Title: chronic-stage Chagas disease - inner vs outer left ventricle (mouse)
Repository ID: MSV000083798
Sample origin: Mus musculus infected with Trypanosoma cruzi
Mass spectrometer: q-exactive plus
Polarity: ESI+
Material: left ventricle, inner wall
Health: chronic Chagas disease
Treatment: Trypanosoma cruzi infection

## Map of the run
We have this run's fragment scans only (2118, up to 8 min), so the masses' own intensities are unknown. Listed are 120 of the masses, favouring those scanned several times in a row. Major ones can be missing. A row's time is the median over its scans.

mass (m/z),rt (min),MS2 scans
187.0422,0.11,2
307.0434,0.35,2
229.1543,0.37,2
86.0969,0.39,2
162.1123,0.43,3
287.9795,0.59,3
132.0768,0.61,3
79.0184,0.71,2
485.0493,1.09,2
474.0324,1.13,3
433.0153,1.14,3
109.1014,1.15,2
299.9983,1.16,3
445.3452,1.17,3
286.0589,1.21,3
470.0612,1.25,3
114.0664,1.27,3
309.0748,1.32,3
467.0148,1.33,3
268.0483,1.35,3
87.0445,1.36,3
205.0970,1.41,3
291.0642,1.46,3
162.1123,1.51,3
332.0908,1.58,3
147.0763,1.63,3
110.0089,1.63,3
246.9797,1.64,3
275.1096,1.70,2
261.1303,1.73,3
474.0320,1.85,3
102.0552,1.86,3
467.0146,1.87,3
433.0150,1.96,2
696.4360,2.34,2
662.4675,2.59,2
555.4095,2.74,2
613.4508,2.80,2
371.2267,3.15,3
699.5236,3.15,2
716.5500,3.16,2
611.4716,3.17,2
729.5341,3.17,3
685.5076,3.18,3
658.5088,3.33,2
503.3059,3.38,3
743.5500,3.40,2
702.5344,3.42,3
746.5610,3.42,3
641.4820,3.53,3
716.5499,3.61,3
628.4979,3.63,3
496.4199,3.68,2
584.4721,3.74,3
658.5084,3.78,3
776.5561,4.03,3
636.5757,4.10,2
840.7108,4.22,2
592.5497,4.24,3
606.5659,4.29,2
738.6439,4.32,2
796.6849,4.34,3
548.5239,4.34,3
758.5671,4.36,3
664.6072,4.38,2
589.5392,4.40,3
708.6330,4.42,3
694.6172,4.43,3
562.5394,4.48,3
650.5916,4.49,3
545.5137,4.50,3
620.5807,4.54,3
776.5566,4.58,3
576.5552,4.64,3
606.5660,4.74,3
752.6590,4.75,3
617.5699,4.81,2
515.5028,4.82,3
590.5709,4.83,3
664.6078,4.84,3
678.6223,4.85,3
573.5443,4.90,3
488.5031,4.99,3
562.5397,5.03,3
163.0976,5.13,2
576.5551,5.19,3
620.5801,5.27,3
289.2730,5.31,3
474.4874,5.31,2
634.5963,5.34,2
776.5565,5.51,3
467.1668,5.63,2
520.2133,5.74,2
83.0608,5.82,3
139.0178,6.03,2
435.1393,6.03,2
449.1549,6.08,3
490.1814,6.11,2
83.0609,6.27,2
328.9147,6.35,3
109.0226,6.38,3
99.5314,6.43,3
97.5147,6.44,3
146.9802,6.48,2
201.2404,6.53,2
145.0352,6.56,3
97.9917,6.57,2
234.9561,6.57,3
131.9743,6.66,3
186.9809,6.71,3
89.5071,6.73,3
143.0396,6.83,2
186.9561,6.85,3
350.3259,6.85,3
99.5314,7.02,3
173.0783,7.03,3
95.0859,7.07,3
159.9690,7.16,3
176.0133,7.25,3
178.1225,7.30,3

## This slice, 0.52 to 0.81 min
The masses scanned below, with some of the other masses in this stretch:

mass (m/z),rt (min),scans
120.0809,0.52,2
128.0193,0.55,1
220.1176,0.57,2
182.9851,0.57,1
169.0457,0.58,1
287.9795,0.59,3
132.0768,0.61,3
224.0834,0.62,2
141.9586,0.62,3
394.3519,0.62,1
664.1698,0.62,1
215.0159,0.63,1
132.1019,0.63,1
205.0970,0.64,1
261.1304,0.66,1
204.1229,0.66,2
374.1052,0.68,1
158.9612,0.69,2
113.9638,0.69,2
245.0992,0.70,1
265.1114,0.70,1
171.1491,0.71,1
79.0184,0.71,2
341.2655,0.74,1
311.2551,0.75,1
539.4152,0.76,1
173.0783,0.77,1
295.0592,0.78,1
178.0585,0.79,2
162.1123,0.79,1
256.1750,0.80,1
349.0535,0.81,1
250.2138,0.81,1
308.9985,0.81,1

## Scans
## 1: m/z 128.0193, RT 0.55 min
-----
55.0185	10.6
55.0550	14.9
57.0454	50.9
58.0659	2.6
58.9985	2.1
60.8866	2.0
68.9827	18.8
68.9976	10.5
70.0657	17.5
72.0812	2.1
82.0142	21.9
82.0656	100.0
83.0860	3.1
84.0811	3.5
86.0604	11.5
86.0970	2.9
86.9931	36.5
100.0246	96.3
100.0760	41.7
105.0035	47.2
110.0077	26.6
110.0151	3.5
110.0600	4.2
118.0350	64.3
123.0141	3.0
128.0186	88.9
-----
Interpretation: Likely magnesium adduct ion: MgC3H6NO3+. Estimated probability 0.87.

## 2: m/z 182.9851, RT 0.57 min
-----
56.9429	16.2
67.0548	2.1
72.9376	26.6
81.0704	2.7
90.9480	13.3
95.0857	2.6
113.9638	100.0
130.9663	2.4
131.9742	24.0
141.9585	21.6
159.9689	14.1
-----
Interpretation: Reads as inorganic or metal-containing ion. Estimated probability 0.80.

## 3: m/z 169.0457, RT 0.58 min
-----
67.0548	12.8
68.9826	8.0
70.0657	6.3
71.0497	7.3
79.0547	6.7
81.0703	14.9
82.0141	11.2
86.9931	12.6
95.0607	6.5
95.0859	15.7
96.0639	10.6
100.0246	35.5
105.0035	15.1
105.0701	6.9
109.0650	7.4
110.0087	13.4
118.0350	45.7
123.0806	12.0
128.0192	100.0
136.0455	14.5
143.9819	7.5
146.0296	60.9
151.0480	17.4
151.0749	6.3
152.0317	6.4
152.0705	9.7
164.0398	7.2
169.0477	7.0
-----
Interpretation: Likely magnesium adduct ion: MgC5H9N2O3+. Estimated probability 0.85.

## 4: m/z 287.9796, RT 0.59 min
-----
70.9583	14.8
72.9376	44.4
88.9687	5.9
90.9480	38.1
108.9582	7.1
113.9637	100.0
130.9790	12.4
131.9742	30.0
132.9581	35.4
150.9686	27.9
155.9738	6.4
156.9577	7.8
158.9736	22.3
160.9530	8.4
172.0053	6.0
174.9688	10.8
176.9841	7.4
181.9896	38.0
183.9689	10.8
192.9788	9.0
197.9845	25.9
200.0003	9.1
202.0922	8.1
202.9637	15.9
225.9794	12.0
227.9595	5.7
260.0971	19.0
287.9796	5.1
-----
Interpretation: Reads as inorganic or metal-containing ion. Estimated probability 0.80.

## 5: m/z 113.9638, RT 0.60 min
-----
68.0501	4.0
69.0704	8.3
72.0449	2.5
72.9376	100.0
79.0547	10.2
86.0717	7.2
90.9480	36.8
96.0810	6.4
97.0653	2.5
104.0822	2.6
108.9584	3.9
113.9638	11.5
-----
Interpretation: Likely iron adduct ion: FeC2H4NO+. Estimated probability 0.97.

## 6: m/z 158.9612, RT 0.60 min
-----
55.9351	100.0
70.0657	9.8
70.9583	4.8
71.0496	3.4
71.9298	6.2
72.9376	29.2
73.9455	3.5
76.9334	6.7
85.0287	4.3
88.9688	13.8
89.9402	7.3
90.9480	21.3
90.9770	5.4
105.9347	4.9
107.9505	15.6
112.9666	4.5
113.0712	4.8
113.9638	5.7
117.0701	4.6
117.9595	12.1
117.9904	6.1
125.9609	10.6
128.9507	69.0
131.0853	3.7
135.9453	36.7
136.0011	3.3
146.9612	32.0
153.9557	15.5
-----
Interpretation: Reads as inorganic or metal-containing ion. Estimated probability 0.80.

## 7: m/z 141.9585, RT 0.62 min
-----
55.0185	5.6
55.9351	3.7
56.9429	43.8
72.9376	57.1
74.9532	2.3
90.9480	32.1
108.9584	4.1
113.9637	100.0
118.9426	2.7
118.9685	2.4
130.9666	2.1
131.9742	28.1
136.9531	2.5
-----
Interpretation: Reads as inorganic or metal-containing ion. Estimated probability 0.80.

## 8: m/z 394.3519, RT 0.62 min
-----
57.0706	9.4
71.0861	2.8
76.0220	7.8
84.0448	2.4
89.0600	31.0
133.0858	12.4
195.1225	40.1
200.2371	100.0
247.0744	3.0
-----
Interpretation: Best ion formula, uncertain: C21H48NO5+. Estimated probability 0.50.
Assigned peaks: 57.0706: C4H9+; 195.1225: C8H19O5+ loss of C13H29N; 200.2371: C13H30N+ loss of C8H18O5

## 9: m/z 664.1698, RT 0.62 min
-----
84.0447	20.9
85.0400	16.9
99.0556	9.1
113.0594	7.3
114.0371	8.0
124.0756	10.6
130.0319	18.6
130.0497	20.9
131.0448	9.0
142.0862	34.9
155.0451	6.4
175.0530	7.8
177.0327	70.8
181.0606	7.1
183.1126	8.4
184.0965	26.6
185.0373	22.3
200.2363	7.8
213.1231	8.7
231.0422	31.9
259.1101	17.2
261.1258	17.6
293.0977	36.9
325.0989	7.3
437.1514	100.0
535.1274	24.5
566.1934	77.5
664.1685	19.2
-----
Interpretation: Losses from the precursor: H3PO4 to 566.1934, C5H7NO3 to 535.1274. By mass alone: 155.0451 C6H7N2O3+, 130.0497 C5H8NO3+, 124.0756 C7H10NO+, 99.0556 C4H7N2O+, 85.0400 C3H5N2O+, 84.0447 C4H6NO+. Often a marker: 84.0447 (glutamate or glutamine fragment); isomers are possible.

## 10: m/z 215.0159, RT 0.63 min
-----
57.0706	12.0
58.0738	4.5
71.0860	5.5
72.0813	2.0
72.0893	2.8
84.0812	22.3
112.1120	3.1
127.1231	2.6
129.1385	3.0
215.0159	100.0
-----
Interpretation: Unknown.

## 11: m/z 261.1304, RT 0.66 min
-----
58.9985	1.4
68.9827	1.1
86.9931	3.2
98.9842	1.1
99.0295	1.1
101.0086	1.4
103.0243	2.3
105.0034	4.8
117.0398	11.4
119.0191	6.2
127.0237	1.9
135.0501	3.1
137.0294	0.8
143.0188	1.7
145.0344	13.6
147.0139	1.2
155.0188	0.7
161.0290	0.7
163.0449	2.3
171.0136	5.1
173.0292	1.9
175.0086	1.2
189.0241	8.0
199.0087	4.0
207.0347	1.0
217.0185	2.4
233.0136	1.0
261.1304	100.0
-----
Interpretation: The ion is C10H22NaO6+. Another ion of the same compound would help confirm this.

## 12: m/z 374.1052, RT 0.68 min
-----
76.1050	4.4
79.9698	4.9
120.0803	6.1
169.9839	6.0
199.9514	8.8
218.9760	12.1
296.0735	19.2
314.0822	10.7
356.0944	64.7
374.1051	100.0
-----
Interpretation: [M+Na]+ of C13H21NO10; a weak lead is N-Acetyl-9-O-acetylneuraminic acid, CC(=O)NC1C(O)CC(O)(C(=O)O)OC1C(O)C(O)COC(C)=O or something close to it. Estimated probability 0.50.
Assigned peaks: 120.0803: C8H10N+; 296.0735: C11H15NNaO7+ loss of C2H6O3; 356.0944: C13H19NNaO9+ loss of H2O; 374.1051: C13H21NNaO10+ (precursor)
Candidates for C13H21NO10 [M+Na]+, with the chance of each: N-Acetyl-9-O-acetylneuraminic acid, CC(=O)NC1C(O)CC(O)(C(=O)O)OC1C(O)C(O)COC(C)=O 0.37; 7-O-Acetyl-N-acetylneuraminic acid, CC(=O)NC1C(O)CC(O)(C(=O)O)OC1C(OC(C)=O)C(O)CO 0.14; CC(=O)NC1C(O)CC(O)(C(=O)O)OC1C(O)C(CO)OC(C)=O 0.06; not listed 0.43

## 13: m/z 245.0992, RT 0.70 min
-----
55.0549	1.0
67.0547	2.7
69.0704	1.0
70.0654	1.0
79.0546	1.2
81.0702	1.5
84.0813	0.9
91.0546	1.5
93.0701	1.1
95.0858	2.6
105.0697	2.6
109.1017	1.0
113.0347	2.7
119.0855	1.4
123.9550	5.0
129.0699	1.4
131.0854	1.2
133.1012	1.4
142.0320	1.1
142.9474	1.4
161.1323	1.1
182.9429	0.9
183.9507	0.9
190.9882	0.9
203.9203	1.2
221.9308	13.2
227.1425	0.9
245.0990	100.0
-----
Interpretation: Best ion formula, uncertain: C9H18NaO6+. Another ion of the same compound would help confirm this.

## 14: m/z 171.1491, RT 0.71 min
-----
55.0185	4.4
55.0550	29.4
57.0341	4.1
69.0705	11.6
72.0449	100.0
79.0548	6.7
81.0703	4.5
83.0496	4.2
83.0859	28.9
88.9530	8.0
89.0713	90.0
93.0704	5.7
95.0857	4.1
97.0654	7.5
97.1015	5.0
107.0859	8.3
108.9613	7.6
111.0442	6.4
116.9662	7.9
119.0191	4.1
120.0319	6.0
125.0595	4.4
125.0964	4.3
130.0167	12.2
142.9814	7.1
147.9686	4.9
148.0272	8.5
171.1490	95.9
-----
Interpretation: C9H19N2O+; most likely C9H18N2O as [M+H]+. No structure assigned. Estimated probability 0.86.
Assigned peaks: 55.0185: C3H3O+ loss of C6H16N2; 55.0550: C4H7+ loss of C5H12N2O; 57.0341: C3H5O+ loss of C6H14N2; 69.0705: C5H9+ loss of C4H10N2O; 72.0449: C3H6NO+ loss of C6H13N; 79.0548: C6H7+; 81.0703: C6H9+ loss of C3H10N2O; 83.0496: C5H7O+ loss of C4H12N2; 83.0859: C6H11+ loss of C3H8N2O; 89.0713: C3H9N2O+ loss of C6H10; 93.0704: C7H9+; 95.0857: C7H11+ loss of C2H8N2O; 97.0654: C6H9O+ loss of C3H10N2; 97.1015: C7H13+ loss of C2H6N2O; 107.0859: C8H11+; 125.0964: C8H13O+ loss of CH6N2; 171.1490: C9H19N2O+ (precursor)
Candidates for C9H18N2O [M+H]+, with the chance of each: 3-Cyclohexyl-1,1-dimethylurea, CN(C)C(=O)NC1CCCCC1 0.46; not listed 0.54

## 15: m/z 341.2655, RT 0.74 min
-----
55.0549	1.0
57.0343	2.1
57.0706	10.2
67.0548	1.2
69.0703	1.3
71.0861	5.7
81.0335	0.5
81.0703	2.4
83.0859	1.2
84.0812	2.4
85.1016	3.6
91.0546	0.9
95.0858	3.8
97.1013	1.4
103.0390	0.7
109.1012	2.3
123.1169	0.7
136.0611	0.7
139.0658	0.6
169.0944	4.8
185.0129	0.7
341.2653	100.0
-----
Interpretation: By mass alone: 123.1169 C9H15+, 109.1012 C8H13+, 103.0390 C4H7O3+, 97.1013 C7H13+, 95.0858 C7H11+, 91.0546 C7H7+, 85.1016 C6H13+, 84.0812 C5H10N+, 83.0859 C6H11+, 81.0703 C6H9+, 81.0335 C5H5O+, 71.0861 C5H11+, 69.0703 C5H9+, 67.0548 C5H7+, 57.0706 C4H9+, 57.0343 C3H5O+, 55.0549 C4H7+. Often a marker: 84.0812 (lysine or pipecolate immonium); isomers are possible.

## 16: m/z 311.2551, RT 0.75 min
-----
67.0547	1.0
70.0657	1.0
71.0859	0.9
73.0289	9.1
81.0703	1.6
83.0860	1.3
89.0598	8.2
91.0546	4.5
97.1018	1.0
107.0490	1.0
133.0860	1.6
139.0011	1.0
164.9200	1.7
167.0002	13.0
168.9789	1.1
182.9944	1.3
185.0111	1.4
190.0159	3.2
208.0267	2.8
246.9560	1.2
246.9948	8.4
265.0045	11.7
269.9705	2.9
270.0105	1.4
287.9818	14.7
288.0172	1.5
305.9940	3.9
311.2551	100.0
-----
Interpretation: By mass alone: 97.1018 C7H13+, 91.0546 C7H7+, 89.0598 C4H9O2+, 83.0860 C6H11+, 81.0703 C6H9+, 73.0289 C3H5O2+, 71.0859 C5H11+, 70.0657 C4H8N+, 67.0547 C5H7+. Often a marker: 91.0546 (benzyl or tropylium), 89.0598 (polyethylene glycol unit); isomers are possible.

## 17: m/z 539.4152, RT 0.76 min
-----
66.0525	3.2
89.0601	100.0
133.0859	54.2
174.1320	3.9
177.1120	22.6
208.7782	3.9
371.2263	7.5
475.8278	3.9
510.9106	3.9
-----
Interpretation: [M+H]+ of C28H58O9; a weak lead is Octaethylene glycol monododecyl ether, CCCCCCCCCCCCOCCOCCOCCOCCOCCOCCOCCOCCO or something close to it. Estimated probability 0.52.
Assigned peaks: 89.0601: C4H9O2+
Candidates for C28H58O9 [M+H]+, with the chance of each: Octaethylene glycol monododecyl ether, CCCCCCCCCCCCOCCOCCOCCOCCOCCOCCOCCOCCO 0.46; not listed 0.54

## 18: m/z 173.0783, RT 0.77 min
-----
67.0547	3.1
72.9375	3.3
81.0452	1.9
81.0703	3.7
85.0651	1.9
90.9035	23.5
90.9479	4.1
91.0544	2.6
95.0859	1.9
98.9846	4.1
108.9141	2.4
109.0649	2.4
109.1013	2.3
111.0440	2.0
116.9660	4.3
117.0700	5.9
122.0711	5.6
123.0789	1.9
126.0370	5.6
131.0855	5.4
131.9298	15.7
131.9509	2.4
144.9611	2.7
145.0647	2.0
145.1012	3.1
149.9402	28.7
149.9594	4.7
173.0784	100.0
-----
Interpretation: The ion is C6H14NaO4+. Another ion of the same compound would help confirm this.

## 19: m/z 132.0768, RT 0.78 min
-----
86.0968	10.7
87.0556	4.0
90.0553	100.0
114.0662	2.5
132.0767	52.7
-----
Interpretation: Likely Creatine, CN(CC(=O)O)C(=N)N (C4H9N3O2, [M+H]+). Estimated probability 0.88.
Assigned peaks: 87.0556: C3H7N2O+ loss of CH3NO; 90.0553: C3H8NO2+ loss of CH2N2; 132.0767: C4H10N3O2+ (precursor)
Candidates for C4H9N3O2 [M+H]+, with the chance of each: Creatine, CN(CC(=O)O)C(=N)N 0.88; not listed 0.12

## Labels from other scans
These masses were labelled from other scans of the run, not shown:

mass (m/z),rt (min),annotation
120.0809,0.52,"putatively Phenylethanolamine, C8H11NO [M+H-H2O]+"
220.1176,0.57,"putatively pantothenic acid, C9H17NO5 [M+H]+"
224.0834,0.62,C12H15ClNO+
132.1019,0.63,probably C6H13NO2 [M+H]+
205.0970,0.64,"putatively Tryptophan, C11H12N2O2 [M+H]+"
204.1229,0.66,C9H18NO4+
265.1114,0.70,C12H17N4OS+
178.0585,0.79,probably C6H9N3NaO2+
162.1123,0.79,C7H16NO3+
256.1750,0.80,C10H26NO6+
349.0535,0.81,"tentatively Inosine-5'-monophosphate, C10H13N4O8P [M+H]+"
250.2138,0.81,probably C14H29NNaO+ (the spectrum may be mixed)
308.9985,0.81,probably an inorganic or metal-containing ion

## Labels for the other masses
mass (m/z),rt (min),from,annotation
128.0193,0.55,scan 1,probably a magnesium adduct ion
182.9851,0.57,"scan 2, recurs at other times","probably an inorganic or metal-containing ion (perhaps background, or a peak's tail)"
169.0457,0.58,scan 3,probably a magnesium adduct ion
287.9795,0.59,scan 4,probably an inorganic or metal-containing ion
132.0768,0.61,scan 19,"likely Creatine, C4H9N3O2 [M+H]+"
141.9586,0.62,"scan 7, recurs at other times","probably an inorganic or metal-containing ion (perhaps background, or a peak's tail)"
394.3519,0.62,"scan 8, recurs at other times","tentatively C21H48NO5+ (perhaps background, or a peak's tail)"
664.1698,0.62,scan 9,unknown
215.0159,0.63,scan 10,unknown
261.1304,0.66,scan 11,probably C10H22NaO6+
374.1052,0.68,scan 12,"tentatively N-Acetyl-9-O-acetylneuraminic acid or an isomer, C13H21NO10 [M+Na]+"
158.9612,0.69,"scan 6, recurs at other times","probably an inorganic or metal-containing ion (perhaps background, or a peak's tail)"
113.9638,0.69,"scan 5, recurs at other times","probably an iron adduct ion (perhaps background, or a peak's tail)"
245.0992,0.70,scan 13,tentatively C9H18NaO6+
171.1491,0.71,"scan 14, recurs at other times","probably C9H18N2O [M+H]+ (perhaps background, or a peak's tail)"
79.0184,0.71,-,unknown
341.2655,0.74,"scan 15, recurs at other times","unknown (perhaps background, or a peak's tail)"
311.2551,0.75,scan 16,unknown
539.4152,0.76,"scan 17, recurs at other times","tentatively Octaethylene glycol monododecyl ether or an isomer, C28H58O9 [M+H]+, usually a lab contaminant (perhaps background, or a peak's tail)"
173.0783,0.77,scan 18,probably C6H14NaO4+
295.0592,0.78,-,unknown